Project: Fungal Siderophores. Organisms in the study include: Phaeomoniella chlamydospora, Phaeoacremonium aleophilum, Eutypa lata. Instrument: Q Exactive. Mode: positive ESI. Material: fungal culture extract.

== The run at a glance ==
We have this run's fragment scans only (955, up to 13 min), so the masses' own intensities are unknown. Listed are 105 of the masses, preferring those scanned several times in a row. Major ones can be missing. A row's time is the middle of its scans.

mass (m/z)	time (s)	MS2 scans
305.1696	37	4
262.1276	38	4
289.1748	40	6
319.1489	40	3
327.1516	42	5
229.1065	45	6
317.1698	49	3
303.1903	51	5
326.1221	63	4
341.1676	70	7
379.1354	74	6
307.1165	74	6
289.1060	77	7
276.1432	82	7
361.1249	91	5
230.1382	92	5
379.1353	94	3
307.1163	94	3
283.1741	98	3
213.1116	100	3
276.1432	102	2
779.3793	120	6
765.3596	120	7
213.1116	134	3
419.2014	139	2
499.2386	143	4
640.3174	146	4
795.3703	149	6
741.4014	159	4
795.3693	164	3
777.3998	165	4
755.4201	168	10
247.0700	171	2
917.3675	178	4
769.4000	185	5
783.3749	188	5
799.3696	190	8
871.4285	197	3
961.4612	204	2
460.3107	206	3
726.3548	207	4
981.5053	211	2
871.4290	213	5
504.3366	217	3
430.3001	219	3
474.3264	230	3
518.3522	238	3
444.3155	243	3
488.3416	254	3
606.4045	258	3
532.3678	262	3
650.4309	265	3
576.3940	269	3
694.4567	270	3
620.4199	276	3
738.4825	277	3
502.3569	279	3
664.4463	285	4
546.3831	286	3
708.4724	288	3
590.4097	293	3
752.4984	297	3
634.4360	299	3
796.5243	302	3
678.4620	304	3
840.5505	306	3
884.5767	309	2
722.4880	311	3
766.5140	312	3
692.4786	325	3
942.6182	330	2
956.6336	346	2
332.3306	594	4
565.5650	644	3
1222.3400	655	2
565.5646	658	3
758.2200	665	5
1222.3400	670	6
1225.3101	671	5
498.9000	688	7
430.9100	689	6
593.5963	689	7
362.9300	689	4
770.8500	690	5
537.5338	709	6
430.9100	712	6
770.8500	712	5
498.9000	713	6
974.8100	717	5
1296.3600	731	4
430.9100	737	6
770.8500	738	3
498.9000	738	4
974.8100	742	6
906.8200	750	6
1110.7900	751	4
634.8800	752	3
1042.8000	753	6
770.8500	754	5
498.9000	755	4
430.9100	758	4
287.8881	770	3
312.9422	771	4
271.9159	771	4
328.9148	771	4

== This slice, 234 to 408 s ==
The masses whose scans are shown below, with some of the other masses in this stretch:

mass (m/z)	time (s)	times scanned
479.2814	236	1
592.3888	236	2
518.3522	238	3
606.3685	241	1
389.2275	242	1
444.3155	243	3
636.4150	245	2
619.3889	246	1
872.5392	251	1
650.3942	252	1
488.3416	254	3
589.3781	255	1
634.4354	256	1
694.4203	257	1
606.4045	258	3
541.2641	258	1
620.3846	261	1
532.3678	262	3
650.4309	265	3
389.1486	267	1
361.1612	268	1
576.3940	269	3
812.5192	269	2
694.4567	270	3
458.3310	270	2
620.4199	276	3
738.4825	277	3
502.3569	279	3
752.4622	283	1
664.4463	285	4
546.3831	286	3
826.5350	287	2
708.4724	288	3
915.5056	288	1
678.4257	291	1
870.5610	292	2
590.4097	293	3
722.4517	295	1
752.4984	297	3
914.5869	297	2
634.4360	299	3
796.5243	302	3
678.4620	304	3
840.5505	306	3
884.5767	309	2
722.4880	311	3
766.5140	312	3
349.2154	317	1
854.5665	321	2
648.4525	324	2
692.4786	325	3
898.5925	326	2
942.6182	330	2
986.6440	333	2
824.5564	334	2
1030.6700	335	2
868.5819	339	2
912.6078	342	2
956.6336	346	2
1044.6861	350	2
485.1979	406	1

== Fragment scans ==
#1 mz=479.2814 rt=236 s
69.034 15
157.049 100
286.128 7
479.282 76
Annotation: Ion C21H44NaO10+, likely [M+Na]+ of C21H44O10; structure open. Likely class: Organooxygen compounds. Another ion of the same compound would help confirm this.
Peaks: 69.034 = C4H5O+; 157.049 = C7H9O4+; 479.282 = C21H44NaO10+ precursor

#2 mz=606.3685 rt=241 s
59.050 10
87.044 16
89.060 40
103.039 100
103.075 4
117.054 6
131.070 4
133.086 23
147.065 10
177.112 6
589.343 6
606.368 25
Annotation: Ion C26H56NO14+, likely [M+NH4]+ of C26H52O14; structure open.
Ranked candidates for C26H52O14 [M+NH4]+: 0.11 CCOC(=O)COCCOCCOCCOCCOCCOCCOCCOCCOCCOCCOCCO (in silico); 0.06 COC(=O)CCOCCOCCOCCOCCOCCOCCOCCOCCOCCOCCOCCO; 0.83 other
Peaks: 59.050 = C3H7O+; 87.044 = C4H7O2+; 89.060 = C4H9O2+; 103.039 = C4H7O3+; 103.075 = C5H11O2+; 117.054 = C5H9O3+; 131.070 = C6H11O3+; 133.086 = C6H13O3+; 147.065 = C6H11O4+; 177.112 = C8H17O4+; 589.343 = C26H53O14+; 606.368 = C26H56NO14+ precursor

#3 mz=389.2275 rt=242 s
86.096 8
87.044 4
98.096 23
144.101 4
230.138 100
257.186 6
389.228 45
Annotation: Ion C18H33N2O7+, likely [M+H]+ of C18H32N2O7; structure open. Likely class: Carboxylic acids and derivatives.
Peaks: 86.096 = C5H12N+; 87.044 = C4H7O2+; 98.096 = C6H12N+; 144.101 = C7H14NO2+; 230.138 = C11H20NO4+; 257.186 = C13H25N2O3+; 389.228 = C18H33N2O7+ precursor

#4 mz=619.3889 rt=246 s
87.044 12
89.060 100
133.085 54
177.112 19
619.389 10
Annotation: Best ion formula, uncertain: C28H59O14+.
Peaks: 87.044 = C4H7O2+; 89.060 = C4H9O2+; 133.085 = C6H13O3+; 177.112 = C8H17O4+; 619.389 = C28H59O14+ precursor

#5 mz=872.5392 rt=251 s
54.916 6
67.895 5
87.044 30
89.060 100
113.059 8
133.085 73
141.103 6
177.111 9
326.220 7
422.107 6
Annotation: Likely OCCOCCOCCOCCOCCOCCOCCOCCOCCOCCOCCOCCOCCOCCOCCOCCOCCOCCOCCO (C38H78O20, [M+NH4]+). Likely class: Organooxygen compounds.
Ranked candidates for C38H78O20 [M+NH4]+: 0.72 OCCOCCOCCOCCOCCOCCOCCOCCOCCOCCOCCOCCOCCOCCOCCOCCOCCOCCOCCO; 0.28 other
Peaks: 87.044 = C4H7O2+; 89.060 = C4H9O2+ (*CCOCCO); 113.059 = C6H9O2+; 133.085 = C6H13O3+ (*CCOCCOCCO)

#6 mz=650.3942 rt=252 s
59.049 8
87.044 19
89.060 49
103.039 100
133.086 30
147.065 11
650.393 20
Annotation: Ion C28H60NO15+, likely [M+NH4]+ of C28H56O15; structure open. Likely class: Carboxylic acids and derivatives.
Ranked candidates for C28H56O15 [M+NH4]+: 0.06 CCOC(=O)COCCOCCOCCOCCOCCOCCOCCOCCOCCOCCOCCOCCO (in silico); 0.04 COC(=O)CCOCCOCCOCCOCCOCCOCCOCCOCCOCCOCCOCCOCCO; 0.90 other
Peaks: 59.049 = C3H7O+; 87.044 = C4H7O2+; 89.060 = C4H9O2+; 103.039 = C4H7O3+; 133.086 = C6H13O3+; 147.065 = C6H11O4+; 650.393 = C28H60NO15+ precursor

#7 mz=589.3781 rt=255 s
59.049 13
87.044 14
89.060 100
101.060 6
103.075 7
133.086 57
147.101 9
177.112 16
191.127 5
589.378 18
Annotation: Ion C27H57O13+, likely [M+H]+ of C27H56O13; structure open. Likely class: Organooxygen compounds.
Peaks: 59.049 = C3H7O+; 87.044 = C4H7O2+; 89.060 = C4H9O2+; 101.060 = C5H9O2+; 103.075 = C5H11O2+; 133.086 = C6H13O3+; 147.101 = C7H15O3+; 177.112 = C8H17O4+; 191.127 = C9H19O4+; 589.378 = C27H57O13+ precursor

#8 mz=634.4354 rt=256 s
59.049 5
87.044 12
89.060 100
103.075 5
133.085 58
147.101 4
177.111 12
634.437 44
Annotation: Ion C29H64NO13+, likely [M+NH4]+ of C29H60O13; structure open. Likely class: Organooxygen compounds.
Peaks: 59.049 = C3H7O+; 87.044 = C4H7O2+; 89.060 = C4H9O2+; 103.075 = C5H11O2+; 133.085 = C6H13O3+; 147.101 = C7H15O3+; 177.111 = C8H17O4+; 634.437 = C29H64NO13+ precursor

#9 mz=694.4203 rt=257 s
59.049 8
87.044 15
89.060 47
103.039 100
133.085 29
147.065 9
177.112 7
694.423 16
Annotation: Ion C30H64NO16+, likely [M+NH4]+ of C30H60O16; structure open. Likely class: Carboxylic acids and derivatives.
Ranked candidates for C30H60O16 [M+NH4]+: 0.11 CCOC(=O)COCCOCCOCCOCCOCCOCCOCCOCCOCCOCCOCCOCCOCCO (in silico); 0.04 COCCOCCOCCOCCOCCOCCOCCOCCOCCOCCOCCOCCOCCOCC(=O)OC; 0.85 other
Peaks: 59.049 = C3H7O+; 87.044 = C4H7O2+; 89.060 = C4H9O2+; 103.039 = C4H7O3+; 133.085 = C6H13O3+; 147.065 = C6H11O4+; 177.112 = C8H17O4+; 694.423 = C30H64NO16+ precursor

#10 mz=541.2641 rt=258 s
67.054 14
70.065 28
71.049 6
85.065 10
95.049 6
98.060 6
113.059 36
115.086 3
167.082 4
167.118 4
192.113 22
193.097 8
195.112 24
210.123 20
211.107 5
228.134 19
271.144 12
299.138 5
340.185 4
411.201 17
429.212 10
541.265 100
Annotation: Ion C28H37N4O7+, likely [M+H]+ of C28H36N4O7; structure open.
Peaks: 67.054 = C5H7+; 70.065 = C4H8N+; 71.049 = C4H7O+; 85.065 = C5H9O+; 95.049 = C6H7O+; 98.060 = C5H8NO+; 113.059 = C6H9O2+; 115.086 = C5H11N2O+; 167.082 = C8H11N2O2+; 167.118 = C9H15N2O+; 192.113 = C10H14N3O+; 193.097 = C10H13N2O2+; 195.112 = C10H15N2O2+; 210.123 = C10H16N3O2+; 211.107 = C10H15N2O3+; 228.134 = C10H18N3O3+; 271.144 = C16H19N2O2+; 299.138 = C17H19N2O3+; 340.185 = C16H26N3O5+; 411.201 = C22H27N4O4+; 429.212 = C22H29N4O5+; 541.265 = C28H37N4O7+ precursor

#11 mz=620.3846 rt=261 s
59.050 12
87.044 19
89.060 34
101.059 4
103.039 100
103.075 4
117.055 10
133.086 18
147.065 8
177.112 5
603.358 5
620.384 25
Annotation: Ion C27H58NO14+, likely [M+NH4]+ of C27H54O14; structure open. Likely class: Carboxylic acids and derivatives.
Peaks: 59.050 = C3H7O+; 87.044 = C4H7O2+; 89.060 = C4H9O2+; 101.059 = C5H9O2+; 103.039 = C4H7O3+; 103.075 = C5H11O2+; 117.055 = C5H9O3+; 133.086 = C6H13O3+; 147.065 = C6H11O4+; 177.112 = C8H17O4+; 603.358 = C27H55O14+; 620.384 = C27H58NO14+ precursor

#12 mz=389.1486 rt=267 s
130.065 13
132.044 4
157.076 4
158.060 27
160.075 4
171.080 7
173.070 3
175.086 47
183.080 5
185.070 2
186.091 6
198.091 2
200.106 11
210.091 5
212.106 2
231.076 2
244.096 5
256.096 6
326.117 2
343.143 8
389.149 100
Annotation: Ion C23H21N2O4+, likely [M+H]+ of C23H20N2O4; structure open.
Peaks: 130.065 = C9H8N+; 132.044 = C8H6NO+; 157.076 = C10H9N2+; 158.060 = C10H8NO+; 160.075 = C10H10NO+; 171.080 = C12H11O+; 173.070 = C10H9N2O+; 175.086 = C10H11N2O+; 183.080 = C13H11O+; 185.070 = C11H9N2O+; 186.091 = C12H12NO+; 198.091 = C13H12NO+; 200.106 = C13H14NO+; 210.091 = C14H12NO+; 212.106 = C14H14NO+; 231.076 = C12H11N2O3+; 244.096 = C14H14NO3+; 256.096 = C15H14NO3+; 326.117 = C22H16NO2+; 343.143 = C22H19N2O2+; 389.149 = C23H21N2O4+ precursor

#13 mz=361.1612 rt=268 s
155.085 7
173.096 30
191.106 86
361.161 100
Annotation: Ion C18H26NaO6+, likely [M+Na]+ of C18H26O6; structure open.
Peaks: 155.085 = C12H11+; 173.096 = C12H13O+; 191.106 = C12H15O2+; 361.161 = C18H26NaO6+ precursor

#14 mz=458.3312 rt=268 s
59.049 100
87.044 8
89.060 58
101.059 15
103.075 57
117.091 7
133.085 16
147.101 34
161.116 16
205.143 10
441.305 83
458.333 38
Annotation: Ion C21H48NO9+, likely [M+NH4]+ of C21H44O9; structure open. Likely class: Organooxygen compounds.
Ranked candidates for C21H44O9 [M+NH4]+: 0.17 CCCCOCCOCCOCCOCCOCCOCCOCCOCCOC; 0.83 other
Peaks: 59.049 = C3H7O+; 87.044 = C4H7O2+; 89.060 = C4H9O2+; 101.059 = C5H9O2+; 103.075 = C5H11O2+; 117.091 = C6H13O2+; 133.085 = C6H13O3+; 147.101 = C7H15O3+; 161.116 = C8H17O3+; 205.143 = C10H21O4+; 441.305 = C21H45O9+; 458.333 = C21H48NO9+ precursor

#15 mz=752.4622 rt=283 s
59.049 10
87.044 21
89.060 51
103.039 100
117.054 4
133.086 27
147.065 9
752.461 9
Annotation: Ion C33H70NO17+, likely [M+NH4]+ of C33H66O17; structure open. Likely class: Carboxylic acids and derivatives.
Peaks: 59.049 = C3H7O+; 87.044 = C4H7O2+; 89.060 = C4H9O2+; 103.039 = C4H7O3+; 117.054 = C5H9O3+; 133.086 = C6H13O3+; 147.065 = C6H11O4+; 752.461 = C33H70NO17+ precursor

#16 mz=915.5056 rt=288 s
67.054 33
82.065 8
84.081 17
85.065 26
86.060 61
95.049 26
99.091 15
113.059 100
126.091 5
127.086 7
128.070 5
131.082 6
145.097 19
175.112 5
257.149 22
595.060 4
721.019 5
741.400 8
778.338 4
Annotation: Low-mass fragments fit 145.097 C6H13N2O2+, 131.082 C5H11N2O2+, 128.070 C6H10NO2+, 127.086 C6H11N2O+, 126.091 C7H12NO+, 113.059 C6H9O2+, 99.091 C5H11N2+, 95.049 C6H7O+, 86.060 C4H8NO+, 85.065 C5H9O+, 84.081 C5H10N+, 82.065 C5H8N+, 67.054 C5H7+. Formula: undetermined. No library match.

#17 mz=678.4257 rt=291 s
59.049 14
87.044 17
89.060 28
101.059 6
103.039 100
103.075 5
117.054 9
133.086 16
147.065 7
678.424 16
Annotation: Ion C30H64NO15+, likely [M+NH4]+ of C30H60O15; structure open. Likely class: Carboxylic acids and derivatives.
Ranked candidates for C30H60O15 [M+NH4]+: 0.16 CC(C)(C)OC(=O)COCCOCCOCCOCCOCCOCCOCCOCCOCCOCCOCCOCCO; 0.08 COC(=O)COCCOCCOCCOCCOCCOCCOCCOCCOCCOCCOCCOCCOC(C)C; 0.76 other
Peaks: 59.049 = C3H7O+; 87.044 = C4H7O2+; 89.060 = C4H9O2+; 101.059 = C5H9O2+; 103.039 = C4H7O3+; 103.075 = C5H11O2+; 117.054 = C5H9O3+; 133.086 = C6H13O3+; 147.065 = C6H11O4+; 678.424 = C30H64NO15+ precursor

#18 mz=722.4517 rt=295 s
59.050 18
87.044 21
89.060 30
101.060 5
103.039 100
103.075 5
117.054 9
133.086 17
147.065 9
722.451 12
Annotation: Ion C32H68NO16+, likely [M+NH4]+ of C32H64O16; structure open. Likely class: Carboxylic acids and derivatives.
Ranked candidates for C32H64O16 [M+NH4]+: 0.48 CC(C)(C)OC(=O)COCCOCCOCCOCCOCCOCCOCCOCCOCCOCCOCCOCCOCCO; 0.52 other
Peaks: 59.050 = C3H7O+; 87.044 = C4H7O2+; 89.060 = C4H9O2+; 101.060 = C5H9O2+; 103.039 = C4H7O3+; 103.075 = C5H11O2+; 117.054 = C5H9O3+; 133.086 = C6H13O3+; 147.065 = C6H11O4+; 722.451 = C32H68NO16+ precursor

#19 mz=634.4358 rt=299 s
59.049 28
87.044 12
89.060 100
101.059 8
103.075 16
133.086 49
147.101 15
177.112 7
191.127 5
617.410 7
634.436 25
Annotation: Ion C29H64NO13+, likely [M+NH4]+ of C29H60O13; structure open. Likely class: Organooxygen compounds.
Peaks: 59.049 = C3H7O+; 87.044 = C4H7O2+; 89.060 = C4H9O2+; 101.059 = C5H9O2+; 103.075 = C5H11O2+; 133.086 = C6H13O3+; 147.101 = C7H15O3+; 177.112 = C8H17O4+; 191.127 = C9H19O4+; 617.410 = C29H61O13+; 634.436 = C29H64NO13+ precursor

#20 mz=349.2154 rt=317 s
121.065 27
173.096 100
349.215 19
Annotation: Composition C24H29O2+; not identified further.
Peaks: 121.065 = C8H9O+; 173.096 = C12H13O+; 349.215 = C24H29O2+ precursor

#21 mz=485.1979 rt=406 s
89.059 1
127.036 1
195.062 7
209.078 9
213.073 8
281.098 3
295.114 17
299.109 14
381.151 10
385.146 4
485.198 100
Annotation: Ion C21H34NaO11+, likely [M+Na]+ of C21H34O11; structure open. Likely class: Carboxylic acids and derivatives.
Ranked candidates for C21H34O11 [M+Na]+: 0.23 COC(=O)CC(C)OC(=O)CC(C)OC(=O)CC(C)OC(=O)CC(C)OC(=O)CC(C)O (in silico); 0.77 other
Peaks: 89.059 = C4H9O2+; 127.036 = C4H8NaO3+; 195.062 = C8H12NaO4+; 209.078 = C9H14NaO4+; 213.073 = C8H14NaO5+; 281.098 = C12H18NaO6+; 295.114 = C13H20NaO6+; 299.109 = C12H20NaO7+; 381.151 = C17H26NaO8+; 385.146 = C16H26NaO9+; 485.198 = C21H34NaO11+ precursor

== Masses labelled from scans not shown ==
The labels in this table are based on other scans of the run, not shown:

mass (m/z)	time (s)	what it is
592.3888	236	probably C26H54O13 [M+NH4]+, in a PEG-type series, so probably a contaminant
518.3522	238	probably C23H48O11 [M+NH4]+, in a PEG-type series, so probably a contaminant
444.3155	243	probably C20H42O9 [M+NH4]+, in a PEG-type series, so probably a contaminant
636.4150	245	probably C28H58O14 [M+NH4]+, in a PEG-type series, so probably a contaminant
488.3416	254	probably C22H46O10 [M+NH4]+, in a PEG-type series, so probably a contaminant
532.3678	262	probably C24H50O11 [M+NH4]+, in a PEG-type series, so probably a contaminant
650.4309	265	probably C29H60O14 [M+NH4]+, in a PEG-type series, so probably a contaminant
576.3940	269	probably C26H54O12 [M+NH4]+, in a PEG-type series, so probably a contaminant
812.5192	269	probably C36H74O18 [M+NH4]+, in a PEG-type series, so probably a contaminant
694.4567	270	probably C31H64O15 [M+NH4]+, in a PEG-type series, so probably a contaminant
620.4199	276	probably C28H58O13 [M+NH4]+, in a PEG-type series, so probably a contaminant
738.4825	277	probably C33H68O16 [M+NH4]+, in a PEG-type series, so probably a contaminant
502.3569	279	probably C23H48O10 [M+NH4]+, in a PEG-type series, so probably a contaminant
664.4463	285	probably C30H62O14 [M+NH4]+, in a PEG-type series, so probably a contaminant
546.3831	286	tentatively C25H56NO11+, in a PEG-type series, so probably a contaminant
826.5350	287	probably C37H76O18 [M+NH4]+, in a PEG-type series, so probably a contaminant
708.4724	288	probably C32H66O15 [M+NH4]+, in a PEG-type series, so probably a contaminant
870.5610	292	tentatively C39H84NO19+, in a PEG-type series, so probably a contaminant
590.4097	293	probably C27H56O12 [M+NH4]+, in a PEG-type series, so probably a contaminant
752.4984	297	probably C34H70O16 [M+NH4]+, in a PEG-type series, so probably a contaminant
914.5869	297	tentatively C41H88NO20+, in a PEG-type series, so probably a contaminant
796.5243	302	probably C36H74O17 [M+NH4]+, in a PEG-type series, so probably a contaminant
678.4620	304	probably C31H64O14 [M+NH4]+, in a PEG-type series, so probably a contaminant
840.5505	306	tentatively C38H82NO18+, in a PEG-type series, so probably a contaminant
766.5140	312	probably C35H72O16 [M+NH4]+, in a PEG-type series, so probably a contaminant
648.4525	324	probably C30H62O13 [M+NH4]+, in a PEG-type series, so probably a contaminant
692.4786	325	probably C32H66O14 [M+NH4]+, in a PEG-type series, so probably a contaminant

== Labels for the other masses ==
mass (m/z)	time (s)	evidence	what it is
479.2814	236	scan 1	probably C21H44O10 [M+Na]+
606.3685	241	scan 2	probably C26H52O14 [M+NH4]+
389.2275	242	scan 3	probably C18H32N2O7 [M+H]+
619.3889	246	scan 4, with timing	probably [M+H]+ of the molecule that gives 636.4150 (C28H58O14), in a PEG-type series, so probably a contaminant
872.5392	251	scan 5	likely OCCOCCOCCOCCOCCOCCOCCOCCOCCOCCOCCOCCOCCOCCOCCOCCOCCOCCOCCO, C38H78O20 [M+NH4]+, usually a lab contaminant
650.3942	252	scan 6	probably C28H56O15 [M+NH4]+
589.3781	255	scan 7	probably C27H56O13 [M+H]+, in a PEG-type series, so probably a contaminant
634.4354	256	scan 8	probably C29H60O13 [M+NH4]+
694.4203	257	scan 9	probably C30H60O16 [M+NH4]+
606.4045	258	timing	probably [M+NH4]+ of the molecule that gives 589.3781 (C27H56O13), in a PEG-type series, so probably a contaminant
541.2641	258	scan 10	probably C28H36N4O7 [M+H]+
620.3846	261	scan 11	probably C27H54O14 [M+NH4]+
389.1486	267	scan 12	probably C23H20N2O4 [M+H]+
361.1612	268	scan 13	probably C18H26O6 [M+Na]+
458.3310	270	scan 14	probably C21H44O9 [M+NH4]+, in a PEG-type series, so probably a contaminant
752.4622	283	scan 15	probably C33H66O17 [M+NH4]+
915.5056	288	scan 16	not assigned
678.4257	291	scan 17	probably C30H60O15 [M+NH4]+
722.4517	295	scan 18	probably C32H64O16 [M+NH4]+
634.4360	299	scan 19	probably C29H60O13 [M+NH4]+, in a PEG-type series, so probably a contaminant
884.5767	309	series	likely an ethoxylated polymer, one of a series with steps of C2H4O
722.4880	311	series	likely an ethoxylated polymer, one of a series with steps of C2H4O
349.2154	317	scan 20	C24H29O2+
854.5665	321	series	likely an ethoxylated polymer, one of a series with steps of C2H4O
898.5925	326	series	likely an ethoxylated polymer, one of a series with steps of C2H4O
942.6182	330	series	likely an ethoxylated polymer, one of a series with steps of C2H4O
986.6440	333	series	likely an ethoxylated polymer, one of a series with steps of C2H4O
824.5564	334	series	likely an ethoxylated polymer, one of a series with steps of C2H4O
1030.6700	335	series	likely an ethoxylated polymer, one of a series with steps of C2H4O
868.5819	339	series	likely an ethoxylated polymer, one of a series with steps of C2H4O
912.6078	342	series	likely an ethoxylated polymer, one of a series with steps of C2H4O
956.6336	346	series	likely an ethoxylated polymer, one of a series with steps of C2H4O
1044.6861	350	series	likely an ethoxylated polymer, one of a series with steps of C2H4O
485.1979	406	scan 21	probably C21H34O11 [M+Na]+

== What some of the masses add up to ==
- At 245 s, 2 masses probably come from one molecule, C28H58O14, in a PEG-type series, so probably a contaminant: 636.4150 [M+NH4]+ and 619.3889 [M+H]+.
- At 255 s, 2 masses probably come from one molecule, C27H56O13, in a PEG-type series, so probably a contaminant: 589.3781 [M+H]+ and 606.4045 [M+NH4]+.